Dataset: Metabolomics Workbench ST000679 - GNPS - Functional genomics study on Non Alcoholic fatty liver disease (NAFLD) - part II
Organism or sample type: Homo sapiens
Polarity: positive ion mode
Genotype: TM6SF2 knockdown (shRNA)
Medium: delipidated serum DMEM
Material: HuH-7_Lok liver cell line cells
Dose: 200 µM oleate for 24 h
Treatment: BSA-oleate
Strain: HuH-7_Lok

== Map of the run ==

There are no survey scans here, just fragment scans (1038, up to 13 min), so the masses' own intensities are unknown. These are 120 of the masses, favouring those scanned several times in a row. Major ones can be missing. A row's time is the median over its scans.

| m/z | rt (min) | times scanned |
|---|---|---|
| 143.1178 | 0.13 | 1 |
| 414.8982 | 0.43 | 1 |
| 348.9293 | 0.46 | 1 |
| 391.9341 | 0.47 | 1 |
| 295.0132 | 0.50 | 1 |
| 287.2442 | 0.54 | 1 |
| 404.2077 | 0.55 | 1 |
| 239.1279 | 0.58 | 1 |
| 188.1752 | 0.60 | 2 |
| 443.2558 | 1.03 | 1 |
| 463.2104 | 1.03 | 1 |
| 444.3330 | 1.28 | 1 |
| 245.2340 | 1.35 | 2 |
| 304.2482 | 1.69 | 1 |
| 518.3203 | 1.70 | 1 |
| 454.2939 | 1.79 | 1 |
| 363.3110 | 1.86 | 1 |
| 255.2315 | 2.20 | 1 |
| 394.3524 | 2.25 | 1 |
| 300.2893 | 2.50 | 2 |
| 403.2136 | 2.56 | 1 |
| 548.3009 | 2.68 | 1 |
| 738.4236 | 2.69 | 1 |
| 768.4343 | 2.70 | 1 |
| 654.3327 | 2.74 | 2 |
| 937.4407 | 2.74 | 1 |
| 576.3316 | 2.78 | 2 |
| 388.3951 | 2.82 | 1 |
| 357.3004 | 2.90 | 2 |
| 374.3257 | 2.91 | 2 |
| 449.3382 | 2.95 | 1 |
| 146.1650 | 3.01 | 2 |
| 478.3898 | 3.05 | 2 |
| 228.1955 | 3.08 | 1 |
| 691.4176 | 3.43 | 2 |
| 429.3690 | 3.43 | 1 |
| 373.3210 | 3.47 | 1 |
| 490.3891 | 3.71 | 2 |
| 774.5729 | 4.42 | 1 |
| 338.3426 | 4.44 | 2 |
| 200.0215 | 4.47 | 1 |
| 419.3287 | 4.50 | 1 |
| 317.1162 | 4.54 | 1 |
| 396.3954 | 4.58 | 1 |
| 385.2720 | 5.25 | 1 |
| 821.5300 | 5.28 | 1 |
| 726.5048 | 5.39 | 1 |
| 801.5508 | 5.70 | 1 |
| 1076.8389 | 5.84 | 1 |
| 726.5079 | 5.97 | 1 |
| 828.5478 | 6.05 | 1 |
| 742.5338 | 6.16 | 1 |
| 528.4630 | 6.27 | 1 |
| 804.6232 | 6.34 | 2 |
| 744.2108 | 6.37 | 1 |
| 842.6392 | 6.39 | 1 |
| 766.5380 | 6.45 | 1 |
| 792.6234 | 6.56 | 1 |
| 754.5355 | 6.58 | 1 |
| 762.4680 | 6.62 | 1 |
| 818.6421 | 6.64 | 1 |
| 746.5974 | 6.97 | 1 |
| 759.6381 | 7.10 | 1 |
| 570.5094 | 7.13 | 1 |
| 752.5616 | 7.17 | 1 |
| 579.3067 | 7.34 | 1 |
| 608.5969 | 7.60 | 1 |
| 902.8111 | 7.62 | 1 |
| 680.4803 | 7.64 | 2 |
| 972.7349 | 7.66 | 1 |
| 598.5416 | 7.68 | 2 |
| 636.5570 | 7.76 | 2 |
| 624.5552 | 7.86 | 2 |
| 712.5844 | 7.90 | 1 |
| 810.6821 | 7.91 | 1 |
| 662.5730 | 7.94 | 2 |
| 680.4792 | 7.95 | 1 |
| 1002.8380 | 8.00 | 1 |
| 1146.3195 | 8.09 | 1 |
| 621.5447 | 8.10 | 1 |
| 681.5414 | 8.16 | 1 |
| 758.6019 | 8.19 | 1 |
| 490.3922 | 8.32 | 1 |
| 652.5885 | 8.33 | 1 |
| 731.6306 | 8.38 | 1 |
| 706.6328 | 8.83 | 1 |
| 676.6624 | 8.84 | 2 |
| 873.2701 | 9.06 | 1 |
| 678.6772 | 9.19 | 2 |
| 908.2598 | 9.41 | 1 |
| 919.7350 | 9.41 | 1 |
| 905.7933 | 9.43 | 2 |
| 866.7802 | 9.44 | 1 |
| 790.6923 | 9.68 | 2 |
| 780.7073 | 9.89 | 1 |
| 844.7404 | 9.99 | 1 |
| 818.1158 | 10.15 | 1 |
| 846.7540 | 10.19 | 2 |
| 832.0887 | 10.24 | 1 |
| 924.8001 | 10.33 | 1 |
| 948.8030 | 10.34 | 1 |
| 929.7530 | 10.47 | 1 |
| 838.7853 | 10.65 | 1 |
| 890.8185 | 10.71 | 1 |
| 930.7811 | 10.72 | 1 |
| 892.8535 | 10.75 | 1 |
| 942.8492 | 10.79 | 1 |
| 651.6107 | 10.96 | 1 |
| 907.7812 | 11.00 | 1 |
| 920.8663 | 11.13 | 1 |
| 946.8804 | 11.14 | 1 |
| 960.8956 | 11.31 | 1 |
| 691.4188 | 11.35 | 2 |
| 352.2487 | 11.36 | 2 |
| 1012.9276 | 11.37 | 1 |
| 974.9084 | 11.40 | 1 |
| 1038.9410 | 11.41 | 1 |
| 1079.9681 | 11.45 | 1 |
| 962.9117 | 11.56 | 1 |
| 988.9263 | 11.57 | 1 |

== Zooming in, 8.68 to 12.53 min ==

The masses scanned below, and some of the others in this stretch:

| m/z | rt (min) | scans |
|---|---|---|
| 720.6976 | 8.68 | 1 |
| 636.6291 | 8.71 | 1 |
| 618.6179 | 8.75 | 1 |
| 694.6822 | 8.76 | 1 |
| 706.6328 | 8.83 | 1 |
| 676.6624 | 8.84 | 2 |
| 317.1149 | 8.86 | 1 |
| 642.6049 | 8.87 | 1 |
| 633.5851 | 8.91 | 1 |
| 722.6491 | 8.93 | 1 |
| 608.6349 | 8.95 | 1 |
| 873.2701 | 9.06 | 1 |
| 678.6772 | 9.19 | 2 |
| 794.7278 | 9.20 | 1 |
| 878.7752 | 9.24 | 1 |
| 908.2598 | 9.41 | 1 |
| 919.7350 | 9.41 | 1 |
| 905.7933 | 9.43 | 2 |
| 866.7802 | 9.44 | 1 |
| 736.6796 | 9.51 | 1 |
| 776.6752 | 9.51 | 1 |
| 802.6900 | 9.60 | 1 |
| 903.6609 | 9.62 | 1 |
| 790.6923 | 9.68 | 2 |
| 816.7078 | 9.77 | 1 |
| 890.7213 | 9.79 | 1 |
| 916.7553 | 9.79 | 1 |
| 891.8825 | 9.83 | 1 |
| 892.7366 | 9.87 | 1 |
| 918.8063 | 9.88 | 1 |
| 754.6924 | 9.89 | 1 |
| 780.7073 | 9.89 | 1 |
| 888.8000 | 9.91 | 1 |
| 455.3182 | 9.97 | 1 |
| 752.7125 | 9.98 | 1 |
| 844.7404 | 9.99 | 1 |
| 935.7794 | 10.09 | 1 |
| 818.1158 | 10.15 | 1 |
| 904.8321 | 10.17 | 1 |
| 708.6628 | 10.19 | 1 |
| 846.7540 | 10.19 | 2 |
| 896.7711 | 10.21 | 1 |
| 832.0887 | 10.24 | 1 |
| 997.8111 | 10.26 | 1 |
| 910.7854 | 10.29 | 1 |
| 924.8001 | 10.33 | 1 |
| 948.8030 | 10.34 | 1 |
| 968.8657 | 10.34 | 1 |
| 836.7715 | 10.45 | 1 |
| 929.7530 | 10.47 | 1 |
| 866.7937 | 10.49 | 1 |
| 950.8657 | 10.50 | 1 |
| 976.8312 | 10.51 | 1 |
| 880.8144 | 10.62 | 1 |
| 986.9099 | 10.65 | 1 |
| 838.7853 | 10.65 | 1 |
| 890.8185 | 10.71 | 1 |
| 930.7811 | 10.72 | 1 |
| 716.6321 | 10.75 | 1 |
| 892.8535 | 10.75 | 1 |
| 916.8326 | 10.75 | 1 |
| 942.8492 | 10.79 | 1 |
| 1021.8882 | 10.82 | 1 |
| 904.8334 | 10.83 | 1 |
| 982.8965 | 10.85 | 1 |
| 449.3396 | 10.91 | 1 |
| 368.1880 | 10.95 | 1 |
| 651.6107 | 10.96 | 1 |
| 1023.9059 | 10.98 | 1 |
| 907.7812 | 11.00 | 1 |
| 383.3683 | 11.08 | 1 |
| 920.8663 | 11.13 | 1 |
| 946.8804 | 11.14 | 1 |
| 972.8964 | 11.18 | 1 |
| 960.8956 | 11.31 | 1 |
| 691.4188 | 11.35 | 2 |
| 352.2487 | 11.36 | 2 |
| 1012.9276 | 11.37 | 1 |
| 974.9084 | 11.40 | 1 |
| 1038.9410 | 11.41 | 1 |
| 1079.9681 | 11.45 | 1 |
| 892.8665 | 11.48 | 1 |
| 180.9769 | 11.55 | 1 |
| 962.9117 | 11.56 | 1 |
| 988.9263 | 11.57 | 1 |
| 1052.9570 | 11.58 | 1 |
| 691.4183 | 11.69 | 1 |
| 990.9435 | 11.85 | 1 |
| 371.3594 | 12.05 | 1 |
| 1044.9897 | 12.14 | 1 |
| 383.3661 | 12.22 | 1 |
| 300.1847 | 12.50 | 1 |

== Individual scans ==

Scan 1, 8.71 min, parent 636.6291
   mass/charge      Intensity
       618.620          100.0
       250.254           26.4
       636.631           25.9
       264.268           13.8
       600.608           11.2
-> A weak lead: Cer 41:1;O2, C41H81NO3, [M+H]+. Estimated probability 0.55.
Peaks: 250.254: C17H32N+ | 264.268: C18H34N+ | 600.608: C41H78NO+ (loss of 2 H2O) | 618.620: C41H80NO2+ (loss of H2O) | 636.631: C41H82NO3+ precursor

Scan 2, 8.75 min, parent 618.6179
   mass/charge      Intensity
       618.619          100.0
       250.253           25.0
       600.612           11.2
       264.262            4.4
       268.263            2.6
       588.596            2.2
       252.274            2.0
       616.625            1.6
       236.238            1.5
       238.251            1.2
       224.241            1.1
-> Comes out with scan 1, and together they fit one molecule, C41H81NO3, as [M+H]+ there and [M+H-H2O]+ here. So this ion is probably C41H80NO2+.
Peaks: 236.238: C16H30N+ | 250.253: C17H32N+ | 268.263: C17H34NO+ | 600.612: C41H78NO+ (loss of H2O) | 618.619: C41H80NO2+ precursor

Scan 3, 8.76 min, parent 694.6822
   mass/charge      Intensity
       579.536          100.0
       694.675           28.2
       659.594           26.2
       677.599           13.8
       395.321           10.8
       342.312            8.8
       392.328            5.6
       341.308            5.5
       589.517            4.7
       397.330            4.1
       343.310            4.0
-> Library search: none. Formula candidates: C43H88N3O3+, score 0.14.

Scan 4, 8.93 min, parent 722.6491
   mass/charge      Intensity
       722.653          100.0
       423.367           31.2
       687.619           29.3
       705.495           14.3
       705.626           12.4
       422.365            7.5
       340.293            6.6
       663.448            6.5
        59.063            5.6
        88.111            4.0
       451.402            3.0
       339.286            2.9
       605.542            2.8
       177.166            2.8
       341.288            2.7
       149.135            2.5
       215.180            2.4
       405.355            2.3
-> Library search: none. Formula: undetermined. Neutral losses: NH3 to 705.626. Small ions: 88.111 C5H14N+.

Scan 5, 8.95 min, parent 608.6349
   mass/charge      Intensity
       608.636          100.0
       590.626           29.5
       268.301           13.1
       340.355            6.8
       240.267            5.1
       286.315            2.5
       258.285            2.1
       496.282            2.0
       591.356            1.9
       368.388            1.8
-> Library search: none. Formula candidates: C40H82NO2+, score 0.91. The first would be C40H81NO2 as [M+H]+. Assuming C40H82NO2+: fragments: 590.626 C40H80NO+, 368.388 C24H50NO+, 268.301 C18H38N+. Neutral losses: H2O to 590.626.

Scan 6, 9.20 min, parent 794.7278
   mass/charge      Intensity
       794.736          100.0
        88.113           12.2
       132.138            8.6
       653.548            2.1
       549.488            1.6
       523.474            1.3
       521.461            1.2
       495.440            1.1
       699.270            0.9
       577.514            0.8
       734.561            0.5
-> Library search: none. Formula: undetermined. Small ions: 132.138 C7H18NO+, 88.113 C5H14N+.

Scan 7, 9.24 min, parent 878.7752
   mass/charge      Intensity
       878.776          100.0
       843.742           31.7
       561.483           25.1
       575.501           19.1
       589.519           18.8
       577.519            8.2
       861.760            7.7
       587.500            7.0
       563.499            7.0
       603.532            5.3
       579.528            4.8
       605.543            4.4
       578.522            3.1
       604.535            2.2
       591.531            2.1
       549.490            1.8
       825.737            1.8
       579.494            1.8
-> Ion formula probably C54H104NO7+. Estimated probability 0.60.
Peaks: 549.490: C35H65O4+ | 575.501: C37H67O4+ | 577.519: C37H69O4+ | 589.519: C38H69O4+ | 603.532: C39H71O4+ | 825.737: C54H97O5+ (loss of 2 H2O + NH3) | 843.742: C54H99O6+ (loss of H2O + NH3) | 861.760: C54H101O7+ (loss of NH3) | 878.776: C54H104NO7+ precursor

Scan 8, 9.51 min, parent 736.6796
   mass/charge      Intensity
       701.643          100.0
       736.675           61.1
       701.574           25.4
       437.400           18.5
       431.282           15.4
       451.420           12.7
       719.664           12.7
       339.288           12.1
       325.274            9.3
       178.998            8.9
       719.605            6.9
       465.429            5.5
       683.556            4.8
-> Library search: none. Formula candidates: C46H90NO5+, score 0.54. The first would be C46H86O5 as [M+NH4]+. Assuming C46H90NO5+: assigned product ions: 701.643 C46H85O4+, 465.429 C30H57O3+, 437.400 C28H53O3+, 339.288 C21H39O3+, 325.274 C20H37O3+. Neutral losses: H2O + NH3 to 701.643.

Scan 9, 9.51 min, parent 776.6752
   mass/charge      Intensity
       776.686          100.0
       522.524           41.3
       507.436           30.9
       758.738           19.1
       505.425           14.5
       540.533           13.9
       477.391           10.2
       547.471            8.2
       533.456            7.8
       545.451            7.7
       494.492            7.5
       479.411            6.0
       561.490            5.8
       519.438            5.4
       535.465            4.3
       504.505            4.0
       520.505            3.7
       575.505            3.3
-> Ion formula C48H90NO6+; adduct and structure open. Estimated probability 0.96. Likely class: Glycerolipids. A better scan would help confirm this.
Peaks: 479.411: C30H55O4+ | 494.492: C32H64NO2+ | 505.425: C32H57O4+ | 522.524: C34H68NO2+ | 533.456: C34H61O4+ | 540.533: C34H70NO3+ | 547.471: C35H63O4+ | 561.490: C36H65O4+ | 575.505: C37H67O4+ | 776.686: C48H90NO6+ precursor

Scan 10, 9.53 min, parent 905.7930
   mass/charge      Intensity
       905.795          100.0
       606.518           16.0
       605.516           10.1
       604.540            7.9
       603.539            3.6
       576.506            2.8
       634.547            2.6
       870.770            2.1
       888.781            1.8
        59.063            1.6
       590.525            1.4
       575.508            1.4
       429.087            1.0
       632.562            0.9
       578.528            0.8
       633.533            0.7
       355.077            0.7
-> Ion formula probably C55H105N2O7+. This ion alone may not settle the call. Estimated probability 0.82.
Peaks: 603.539: C39H71O4+ | 605.516: C38H69O5+ | 632.562: C40H74NO4+ | 905.795: C55H105N2O7+ precursor

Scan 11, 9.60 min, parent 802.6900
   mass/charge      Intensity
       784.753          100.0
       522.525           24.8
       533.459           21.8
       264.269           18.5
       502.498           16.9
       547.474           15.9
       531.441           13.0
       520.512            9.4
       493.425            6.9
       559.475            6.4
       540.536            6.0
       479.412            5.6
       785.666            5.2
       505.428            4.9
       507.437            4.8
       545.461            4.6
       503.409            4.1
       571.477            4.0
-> Ion formula C50H92NO6+; adduct and structure open. Estimated probability 0.95. Likely class: Glycerolipids.
Peaks: 264.269: C18H34N+ | 479.412: C30H55O4+ | 493.425: C31H57O4+ | 502.498: C34H64NO+ | 503.409: C32H55O4+ | 505.428: C32H57O4+ | 520.512: C34H66NO2+ | 522.525: C34H68NO2+ | 531.441: C34H59O4+ | 533.459: C34H61O4+ | 540.536: C34H70NO3+ | 547.474: C35H63O4+ | 559.475: C36H63O4+ | 785.666: C50H89O6+ (loss of NH3)

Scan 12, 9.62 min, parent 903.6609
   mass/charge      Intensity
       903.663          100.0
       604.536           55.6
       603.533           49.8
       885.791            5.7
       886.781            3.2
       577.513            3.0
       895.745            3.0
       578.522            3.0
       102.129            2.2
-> C59H92KO4+; most likely C59H92O4 as [M+K]+. No structure assigned. This ion alone may not settle the call. Estimated probability 0.74.
Peaks: 577.513: C39H70K+ | 603.533: C39H71O4+ | 604.536: C41H73K+• | 903.663: C59H92KO4+ precursor

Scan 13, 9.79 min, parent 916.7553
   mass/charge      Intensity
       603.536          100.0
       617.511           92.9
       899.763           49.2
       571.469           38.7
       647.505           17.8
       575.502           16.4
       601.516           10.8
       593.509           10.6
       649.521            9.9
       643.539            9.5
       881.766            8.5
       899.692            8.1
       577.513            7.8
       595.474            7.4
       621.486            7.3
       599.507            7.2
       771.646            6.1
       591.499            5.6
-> Ion formula probably C54H103NNaO8+. This ion alone may not settle the call. Estimated probability 0.86.
Peaks: 571.469: C35H64NaO4+ | 593.509: C35H70NaO5+ | 771.646: C47H88NaO6+ (loss of C7H15NO2)

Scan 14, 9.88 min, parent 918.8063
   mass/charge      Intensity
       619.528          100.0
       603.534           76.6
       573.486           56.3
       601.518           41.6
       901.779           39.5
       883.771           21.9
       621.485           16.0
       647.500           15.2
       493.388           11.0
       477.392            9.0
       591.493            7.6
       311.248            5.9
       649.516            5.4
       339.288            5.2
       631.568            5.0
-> Ion formula C57H108NO7+; adduct and structure open. Estimated probability 0.99. Likely class: Glycerolipids.
Peaks: 339.288: C21H39O3+ | 477.392: C30H53O4+ | 493.388: C30H53O5+ | 573.486: C37H65O4+ | 601.518: C39H69O4+ | 603.534: C39H71O4+ | 619.528: C39H71O5+ | 631.568: C41H75O4+ | 883.771: C57H103O6+ (loss of H2O + NH3)

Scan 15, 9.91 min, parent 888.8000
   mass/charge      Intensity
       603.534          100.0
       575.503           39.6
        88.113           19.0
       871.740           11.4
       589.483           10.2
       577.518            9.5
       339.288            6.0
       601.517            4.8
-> Ion formula probably C56H106NO6+. Estimated probability 0.54.
Peaks: 339.288: C21H39O3+ | 575.503: C37H67O4+ | 577.518: C37H69O4+ | 589.483: C37H65O5+ | 601.517: C39H69O4+ | 603.534: C39H71O4+

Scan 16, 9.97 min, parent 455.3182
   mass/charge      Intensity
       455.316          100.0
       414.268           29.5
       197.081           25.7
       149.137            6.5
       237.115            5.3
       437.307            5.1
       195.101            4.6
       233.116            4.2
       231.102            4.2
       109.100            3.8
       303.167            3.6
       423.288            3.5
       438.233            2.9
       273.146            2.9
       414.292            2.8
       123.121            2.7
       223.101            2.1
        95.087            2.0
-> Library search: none. Formula: undetermined. Neutral losses: H2O to 437.307.

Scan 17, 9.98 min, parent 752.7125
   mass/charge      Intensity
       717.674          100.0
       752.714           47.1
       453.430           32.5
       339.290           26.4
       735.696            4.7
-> Fragments are those of a diacylglycerol. Mass fits DG 18:1_26:0, C47H90O5, as [M+NH4]+.
Peaks: 339.290: C21H39O3+ | 453.430: C29H57O3+ | 717.674: C47H89O4+ (loss of H2O + NH3) | 752.714: C47H94NO5+ precursor

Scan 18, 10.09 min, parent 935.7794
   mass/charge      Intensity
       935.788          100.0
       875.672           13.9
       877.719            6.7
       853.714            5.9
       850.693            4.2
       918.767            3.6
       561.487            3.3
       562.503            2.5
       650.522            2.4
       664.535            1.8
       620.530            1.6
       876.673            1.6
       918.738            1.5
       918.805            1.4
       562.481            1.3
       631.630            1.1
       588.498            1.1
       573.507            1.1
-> Ion formula probably C59H103N2O6+. This ion alone may not settle the call. Estimated probability 0.71.
Peaks: 562.481: C35H64NO4+ | 562.503: C32H68NO6+ | 588.498: C37H66NO4+ | 620.530: C41H68N2O2+• | 650.522: C38H70N2O6+• | 664.535: C39H72N2O6+• | 850.693: C54H92NO6+ (loss of C5H11N) | 853.714: C57H93N2O3+ | 877.719: C56H95NO6+• | 935.788: C59H103N2O6+ precursor

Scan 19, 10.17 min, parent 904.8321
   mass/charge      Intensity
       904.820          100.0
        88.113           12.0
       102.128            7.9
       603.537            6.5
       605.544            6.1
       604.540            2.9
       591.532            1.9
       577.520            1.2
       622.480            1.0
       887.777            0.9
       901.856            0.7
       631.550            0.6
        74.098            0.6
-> Ion formula C57H110NO6+; adduct and structure open. Estimated probability 0.97. Likely class: Glycerolipids.
Peaks: 577.520: C37H69O4+ | 591.532: C38H71O4+ | 603.537: C39H71O4+

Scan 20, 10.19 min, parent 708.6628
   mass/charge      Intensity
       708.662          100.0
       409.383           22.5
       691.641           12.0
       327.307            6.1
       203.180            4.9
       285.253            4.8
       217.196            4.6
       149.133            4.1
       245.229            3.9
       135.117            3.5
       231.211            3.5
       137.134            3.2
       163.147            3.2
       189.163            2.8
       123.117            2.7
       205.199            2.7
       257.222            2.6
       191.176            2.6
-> C48H86NO2+; most likely C48H82O2 as [M+NH4]+. No structure assigned. Estimated probability 0.96.
Peaks: 123.117: C9H15+ | 135.117: C10H15+ | 137.134: C10H17+ | 149.133: C11H17+ | 203.180: C15H23+ | 217.196: C16H25+ | 231.211: C17H27+ | 409.383: C30H49+ | 691.641: C48H83O2+ (loss of NH3) | 708.662: C48H86NO2+ precursor

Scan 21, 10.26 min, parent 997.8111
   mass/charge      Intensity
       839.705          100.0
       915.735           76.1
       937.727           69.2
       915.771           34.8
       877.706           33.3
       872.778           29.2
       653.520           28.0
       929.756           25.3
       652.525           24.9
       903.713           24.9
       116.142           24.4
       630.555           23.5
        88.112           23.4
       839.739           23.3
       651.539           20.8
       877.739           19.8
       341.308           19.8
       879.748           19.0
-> Ion formula probably C65H106NO6+. What was isolated is the M+1 isotope of that ion. Estimated probability 0.56.

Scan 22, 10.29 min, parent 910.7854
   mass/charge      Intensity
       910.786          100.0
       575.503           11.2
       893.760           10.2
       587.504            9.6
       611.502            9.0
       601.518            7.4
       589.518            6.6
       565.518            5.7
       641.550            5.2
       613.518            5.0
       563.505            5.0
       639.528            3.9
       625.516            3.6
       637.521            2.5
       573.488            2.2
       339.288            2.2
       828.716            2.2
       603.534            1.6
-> Level 3: TG 55:6 | C58H100O6 | [M+NH4]+.
Peaks: 339.288: C21H39O3+ | 563.505: C36H67O4+ | 565.518: C36H69O4+ | 573.488: C37H65O4+ | 575.503: C37H67O4+ | 587.504: C38H67O4+ | 589.518: C38H69O4+ | 601.518: C39H69O4+ | 603.534: C39H71O4+ | 611.502: C40H67O4+ | 613.518: C40H69O4+ | 637.521: C42H69O4+ | 641.550: C42H73O4+ | 828.716: C53H96O6+• | 893.760: C58H101O6+ (loss of NH3) | 910.786: C58H104NO6+ precursor

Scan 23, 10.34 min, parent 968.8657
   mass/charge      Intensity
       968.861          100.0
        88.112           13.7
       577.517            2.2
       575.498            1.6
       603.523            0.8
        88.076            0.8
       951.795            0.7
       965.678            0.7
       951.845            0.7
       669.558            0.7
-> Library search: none. Formula: undetermined. Small ions: 88.112 C5H14N+, 88.076 C4H10NO+.

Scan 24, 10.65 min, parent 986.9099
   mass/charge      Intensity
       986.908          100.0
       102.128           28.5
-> Ion formula probably C63H120NO6+. Estimated probability 0.83. Likely class: Glycerolipids.

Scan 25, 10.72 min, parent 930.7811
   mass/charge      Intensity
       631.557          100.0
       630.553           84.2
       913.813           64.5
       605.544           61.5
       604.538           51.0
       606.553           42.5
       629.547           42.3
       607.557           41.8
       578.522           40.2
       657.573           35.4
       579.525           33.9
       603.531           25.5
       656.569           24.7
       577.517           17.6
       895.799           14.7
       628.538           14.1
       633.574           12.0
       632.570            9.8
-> Ion formula probably C57H104NO8+. This spectrum alone may not be enough to confirm it.

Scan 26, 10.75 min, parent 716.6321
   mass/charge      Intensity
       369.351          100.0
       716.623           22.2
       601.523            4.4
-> [M+NH4]+ of CE 22:5, C49H78O2 (rule-based lipid annotation).
Peaks: 369.351: C27H45+

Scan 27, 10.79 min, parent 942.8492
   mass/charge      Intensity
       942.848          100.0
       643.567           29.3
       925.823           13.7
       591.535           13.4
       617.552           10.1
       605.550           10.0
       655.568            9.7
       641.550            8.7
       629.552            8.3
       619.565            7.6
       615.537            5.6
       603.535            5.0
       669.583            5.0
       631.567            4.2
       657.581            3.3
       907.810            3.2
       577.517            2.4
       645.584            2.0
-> triacylglycerol; TG 57:4; C60H108O6; [M+NH4]+.
Peaks: 577.517: C37H69O4+ | 591.535: C38H71O4+ | 603.535: C39H71O4+ | 605.550: C39H73O4+ | 615.537: C40H71O4+ | 617.552: C40H73O4+ | 619.565: C40H75O4+ | 629.552: C41H73O4+ | 631.567: C41H75O4+ | 641.550: C42H73O4+ | 643.567: C42H75O4+ | 645.584: C42H77O4+ | 655.568: C43H75O4+ | 657.581: C43H77O4+ | 669.583: C44H77O4+ | 907.810: C60H107O5+ (loss of H2O + NH3) | 925.823: C60H109O6+ (loss of NH3) | 942.848: C60H112NO6+ precursor

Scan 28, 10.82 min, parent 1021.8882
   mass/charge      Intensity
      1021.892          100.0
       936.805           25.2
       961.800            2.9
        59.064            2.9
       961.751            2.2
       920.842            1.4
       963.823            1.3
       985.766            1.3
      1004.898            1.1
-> Ion formula C65H117N2O6+; adduct and structure open. This ion alone may not settle the call. Estimated probability 0.92.
Peaks: 920.842: C61H110NO4+ (loss of C4H7NO2) | 936.805: C60H106NO6+ (loss of C5H11N) | 1021.892: C65H117N2O6+ precursor

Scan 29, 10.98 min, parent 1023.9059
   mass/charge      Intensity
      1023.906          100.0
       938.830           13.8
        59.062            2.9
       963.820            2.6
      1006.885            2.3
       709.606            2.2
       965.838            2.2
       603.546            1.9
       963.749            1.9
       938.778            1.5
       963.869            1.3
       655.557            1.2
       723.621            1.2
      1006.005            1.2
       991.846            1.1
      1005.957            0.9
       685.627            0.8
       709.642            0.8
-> Ion formula probably C65H119N2O6+. This ion alone may not settle the call. Estimated probability 0.85.
Peaks: 603.546: C38H71N2O3+ | 685.627: C44H81N2O3+ | 709.606: C42H81N2O6+ | 709.642: C43H85N2O5+ | 723.621: C43H83N2O6+ | 938.830: C64H108NO3+ | 963.869: C64H115O5+ (loss of CH4N2O) | 965.838: C62H111NO6+• | 1006.885: C65H116NO6+ (loss of NH3) | 1023.906: C65H119N2O6+ precursor

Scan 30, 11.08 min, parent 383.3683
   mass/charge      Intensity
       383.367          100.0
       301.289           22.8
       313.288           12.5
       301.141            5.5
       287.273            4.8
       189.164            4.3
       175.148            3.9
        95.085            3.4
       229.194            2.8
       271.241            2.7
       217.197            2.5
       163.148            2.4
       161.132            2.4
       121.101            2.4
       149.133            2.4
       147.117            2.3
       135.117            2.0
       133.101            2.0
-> Ion formula C28H47+; adduct and structure open. A better scan would help confirm this. Estimated probability 0.90.
Peaks: 95.085: C7H11+ | 121.101: C9H13+ | 133.101: C10H13+ | 135.117: C10H15+ | 147.117: C11H15+ | 149.133: C11H17+ | 161.132: C12H17+ | 163.148: C12H19+ | 175.148: C13H19+ | 189.164: C14H21+ (loss of C14H26) | 271.241: C20H31+ (loss of C8H16) | 287.273: C21H35+ (loss of C7H12) | 301.289: C22H37+ (loss of C6H10) | 313.288: C23H37+ (loss of C5H10) | 383.367: C28H47+ precursor

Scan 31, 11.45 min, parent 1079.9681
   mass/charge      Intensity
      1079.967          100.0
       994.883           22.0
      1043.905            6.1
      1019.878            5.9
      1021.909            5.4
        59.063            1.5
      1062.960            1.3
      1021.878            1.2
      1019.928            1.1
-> Ion formula C69H127N2O6+; adduct and structure open. This ion alone may not settle the call. Estimated probability 0.90.
Peaks: 994.883: C64H116NO6+ (loss of C5H11N) | 1021.909: C66H119NO6+• | 1079.967: C69H127N2O6+ precursor

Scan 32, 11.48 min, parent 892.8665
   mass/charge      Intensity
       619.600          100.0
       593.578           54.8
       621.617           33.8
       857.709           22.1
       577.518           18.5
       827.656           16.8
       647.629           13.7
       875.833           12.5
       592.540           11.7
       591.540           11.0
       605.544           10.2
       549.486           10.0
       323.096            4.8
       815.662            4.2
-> Ion formula C57H114NO5+; adduct and structure open. Estimated probability 1.00. Likely class: Glycerolipids.
Peaks: 619.600: C41H79O3+ | 621.617: C41H81O3+

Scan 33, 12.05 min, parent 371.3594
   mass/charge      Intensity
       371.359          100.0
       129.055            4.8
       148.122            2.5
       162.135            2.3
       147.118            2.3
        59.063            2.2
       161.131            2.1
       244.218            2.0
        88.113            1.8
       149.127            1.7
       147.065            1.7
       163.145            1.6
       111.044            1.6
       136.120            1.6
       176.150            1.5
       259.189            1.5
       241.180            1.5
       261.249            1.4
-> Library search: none. Formula: undetermined. Small ions: 147.118 C11H15+, 111.044 C6H7O2+, 88.113 C5H14N+.

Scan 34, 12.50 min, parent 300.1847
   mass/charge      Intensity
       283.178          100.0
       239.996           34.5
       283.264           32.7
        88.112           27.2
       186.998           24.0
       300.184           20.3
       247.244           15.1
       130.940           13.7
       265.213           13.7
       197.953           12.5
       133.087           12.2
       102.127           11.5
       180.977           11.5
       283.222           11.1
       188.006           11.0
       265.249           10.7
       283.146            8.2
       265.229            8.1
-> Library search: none. Formula: undetermined. Small ions: 102.127 C6H16N+, 88.112 C5H14N+.

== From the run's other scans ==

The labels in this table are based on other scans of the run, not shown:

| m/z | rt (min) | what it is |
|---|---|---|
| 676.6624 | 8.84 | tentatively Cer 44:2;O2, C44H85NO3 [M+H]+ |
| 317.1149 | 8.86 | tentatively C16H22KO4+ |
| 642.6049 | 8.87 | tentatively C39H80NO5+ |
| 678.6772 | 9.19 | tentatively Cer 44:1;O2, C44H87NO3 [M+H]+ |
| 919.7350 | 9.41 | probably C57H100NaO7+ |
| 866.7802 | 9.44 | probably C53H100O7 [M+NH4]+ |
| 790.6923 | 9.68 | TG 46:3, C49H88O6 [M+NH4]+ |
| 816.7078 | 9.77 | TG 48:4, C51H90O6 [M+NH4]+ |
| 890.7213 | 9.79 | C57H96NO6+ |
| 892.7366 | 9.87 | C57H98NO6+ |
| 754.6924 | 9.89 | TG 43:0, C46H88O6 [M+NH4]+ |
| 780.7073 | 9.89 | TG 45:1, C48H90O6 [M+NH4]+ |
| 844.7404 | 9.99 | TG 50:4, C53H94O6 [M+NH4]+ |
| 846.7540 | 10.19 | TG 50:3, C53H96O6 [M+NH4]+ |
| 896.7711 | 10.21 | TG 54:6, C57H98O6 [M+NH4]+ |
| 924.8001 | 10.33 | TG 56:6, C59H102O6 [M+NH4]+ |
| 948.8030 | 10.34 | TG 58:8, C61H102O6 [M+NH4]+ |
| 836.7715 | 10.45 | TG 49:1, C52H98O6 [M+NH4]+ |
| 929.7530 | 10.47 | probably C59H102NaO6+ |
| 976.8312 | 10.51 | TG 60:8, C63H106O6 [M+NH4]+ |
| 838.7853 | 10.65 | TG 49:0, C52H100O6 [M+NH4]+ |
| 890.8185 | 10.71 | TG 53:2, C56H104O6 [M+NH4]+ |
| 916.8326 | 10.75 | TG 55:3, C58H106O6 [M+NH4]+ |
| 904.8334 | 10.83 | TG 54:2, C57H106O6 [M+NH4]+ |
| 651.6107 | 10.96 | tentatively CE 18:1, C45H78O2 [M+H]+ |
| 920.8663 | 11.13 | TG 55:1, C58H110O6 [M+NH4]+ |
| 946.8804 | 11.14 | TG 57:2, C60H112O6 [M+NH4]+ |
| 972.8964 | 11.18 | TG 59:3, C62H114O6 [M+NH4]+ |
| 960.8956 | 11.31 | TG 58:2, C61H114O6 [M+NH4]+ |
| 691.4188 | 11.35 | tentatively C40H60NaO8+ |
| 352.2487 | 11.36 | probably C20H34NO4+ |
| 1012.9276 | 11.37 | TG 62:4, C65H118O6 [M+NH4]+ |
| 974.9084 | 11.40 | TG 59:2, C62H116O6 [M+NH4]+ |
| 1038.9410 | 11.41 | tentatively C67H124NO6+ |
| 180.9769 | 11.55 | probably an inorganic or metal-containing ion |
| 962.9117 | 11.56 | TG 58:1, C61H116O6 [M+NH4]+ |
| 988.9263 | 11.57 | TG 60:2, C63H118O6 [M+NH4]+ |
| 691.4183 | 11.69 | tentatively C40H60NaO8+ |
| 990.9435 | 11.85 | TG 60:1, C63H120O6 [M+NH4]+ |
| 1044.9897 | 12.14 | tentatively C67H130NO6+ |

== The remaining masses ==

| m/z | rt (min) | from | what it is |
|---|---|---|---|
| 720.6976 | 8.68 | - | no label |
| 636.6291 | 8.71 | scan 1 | tentatively Cer 41:1;O2, C41H81NO3 [M+H]+ |
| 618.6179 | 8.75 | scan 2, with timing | probably [M+H-H2O]+ of the molecule that gives 636.6291 (tentatively Cer 41:1;O2) |
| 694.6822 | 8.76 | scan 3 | no label |
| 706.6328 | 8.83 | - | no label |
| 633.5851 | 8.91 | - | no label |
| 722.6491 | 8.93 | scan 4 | no label |
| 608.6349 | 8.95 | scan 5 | no label |
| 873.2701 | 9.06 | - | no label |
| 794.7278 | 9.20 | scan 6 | no label |
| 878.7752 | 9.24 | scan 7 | tentatively C54H104NO7+ |
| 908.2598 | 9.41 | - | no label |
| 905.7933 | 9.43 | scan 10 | tentatively C55H105N2O7+ |
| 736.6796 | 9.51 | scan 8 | no label |
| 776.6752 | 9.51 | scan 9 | probably C48H90NO6+ |
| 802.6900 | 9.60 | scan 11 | C50H92NO6+ |
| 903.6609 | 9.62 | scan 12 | probably C59H92O4 [M+K]+ |
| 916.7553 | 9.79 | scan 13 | tentatively C54H103NNaO8+ |
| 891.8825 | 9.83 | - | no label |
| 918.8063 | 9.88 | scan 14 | C57H108NO7+ |
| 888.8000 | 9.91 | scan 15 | tentatively C56H106NO6+ |
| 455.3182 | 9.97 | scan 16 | no label |
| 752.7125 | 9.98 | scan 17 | DG 18:1_26:0, C47H90O5 [M+NH4]+ |
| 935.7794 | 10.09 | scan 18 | tentatively C59H103N2O6+ |
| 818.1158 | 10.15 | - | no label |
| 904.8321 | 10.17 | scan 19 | C57H110NO6+ |
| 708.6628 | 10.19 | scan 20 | probably C48H82O2 [M+NH4]+ |
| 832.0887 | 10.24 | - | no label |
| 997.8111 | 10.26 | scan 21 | perhaps an isotope peak of C65H106NO6+ |
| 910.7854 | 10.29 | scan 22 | TG 55:6, C58H100O6 [M+NH4]+ |
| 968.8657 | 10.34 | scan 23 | no label |
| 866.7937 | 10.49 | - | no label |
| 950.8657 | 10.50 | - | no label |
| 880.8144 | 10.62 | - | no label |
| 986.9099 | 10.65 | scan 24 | tentatively C63H120NO6+ |
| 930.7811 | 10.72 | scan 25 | tentatively C57H104NO8+ |
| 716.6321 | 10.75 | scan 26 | CE 22:5, C49H78O2 [M+NH4]+ |
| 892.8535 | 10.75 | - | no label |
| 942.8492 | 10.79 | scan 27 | TG 57:4, C60H108O6 [M+NH4]+ |
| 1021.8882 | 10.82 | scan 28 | probably C65H117N2O6+ |
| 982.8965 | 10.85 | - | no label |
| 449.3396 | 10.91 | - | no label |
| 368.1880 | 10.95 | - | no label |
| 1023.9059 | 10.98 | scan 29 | tentatively C65H119N2O6+ |
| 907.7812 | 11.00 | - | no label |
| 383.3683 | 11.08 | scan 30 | probably C28H47+ |
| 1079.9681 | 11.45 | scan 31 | probably C69H127N2O6+ |
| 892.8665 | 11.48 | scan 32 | C57H114NO5+ |
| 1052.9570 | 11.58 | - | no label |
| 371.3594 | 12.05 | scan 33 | no label |
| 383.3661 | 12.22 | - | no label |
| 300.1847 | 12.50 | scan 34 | no label |

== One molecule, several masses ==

- At 8.71 min, 2 masses probably come from one molecule, tentatively Cer 41:1;O2 (C41H81NO3): 636.6291 [M+H]+ and 618.6179 [M+H-H2O]+.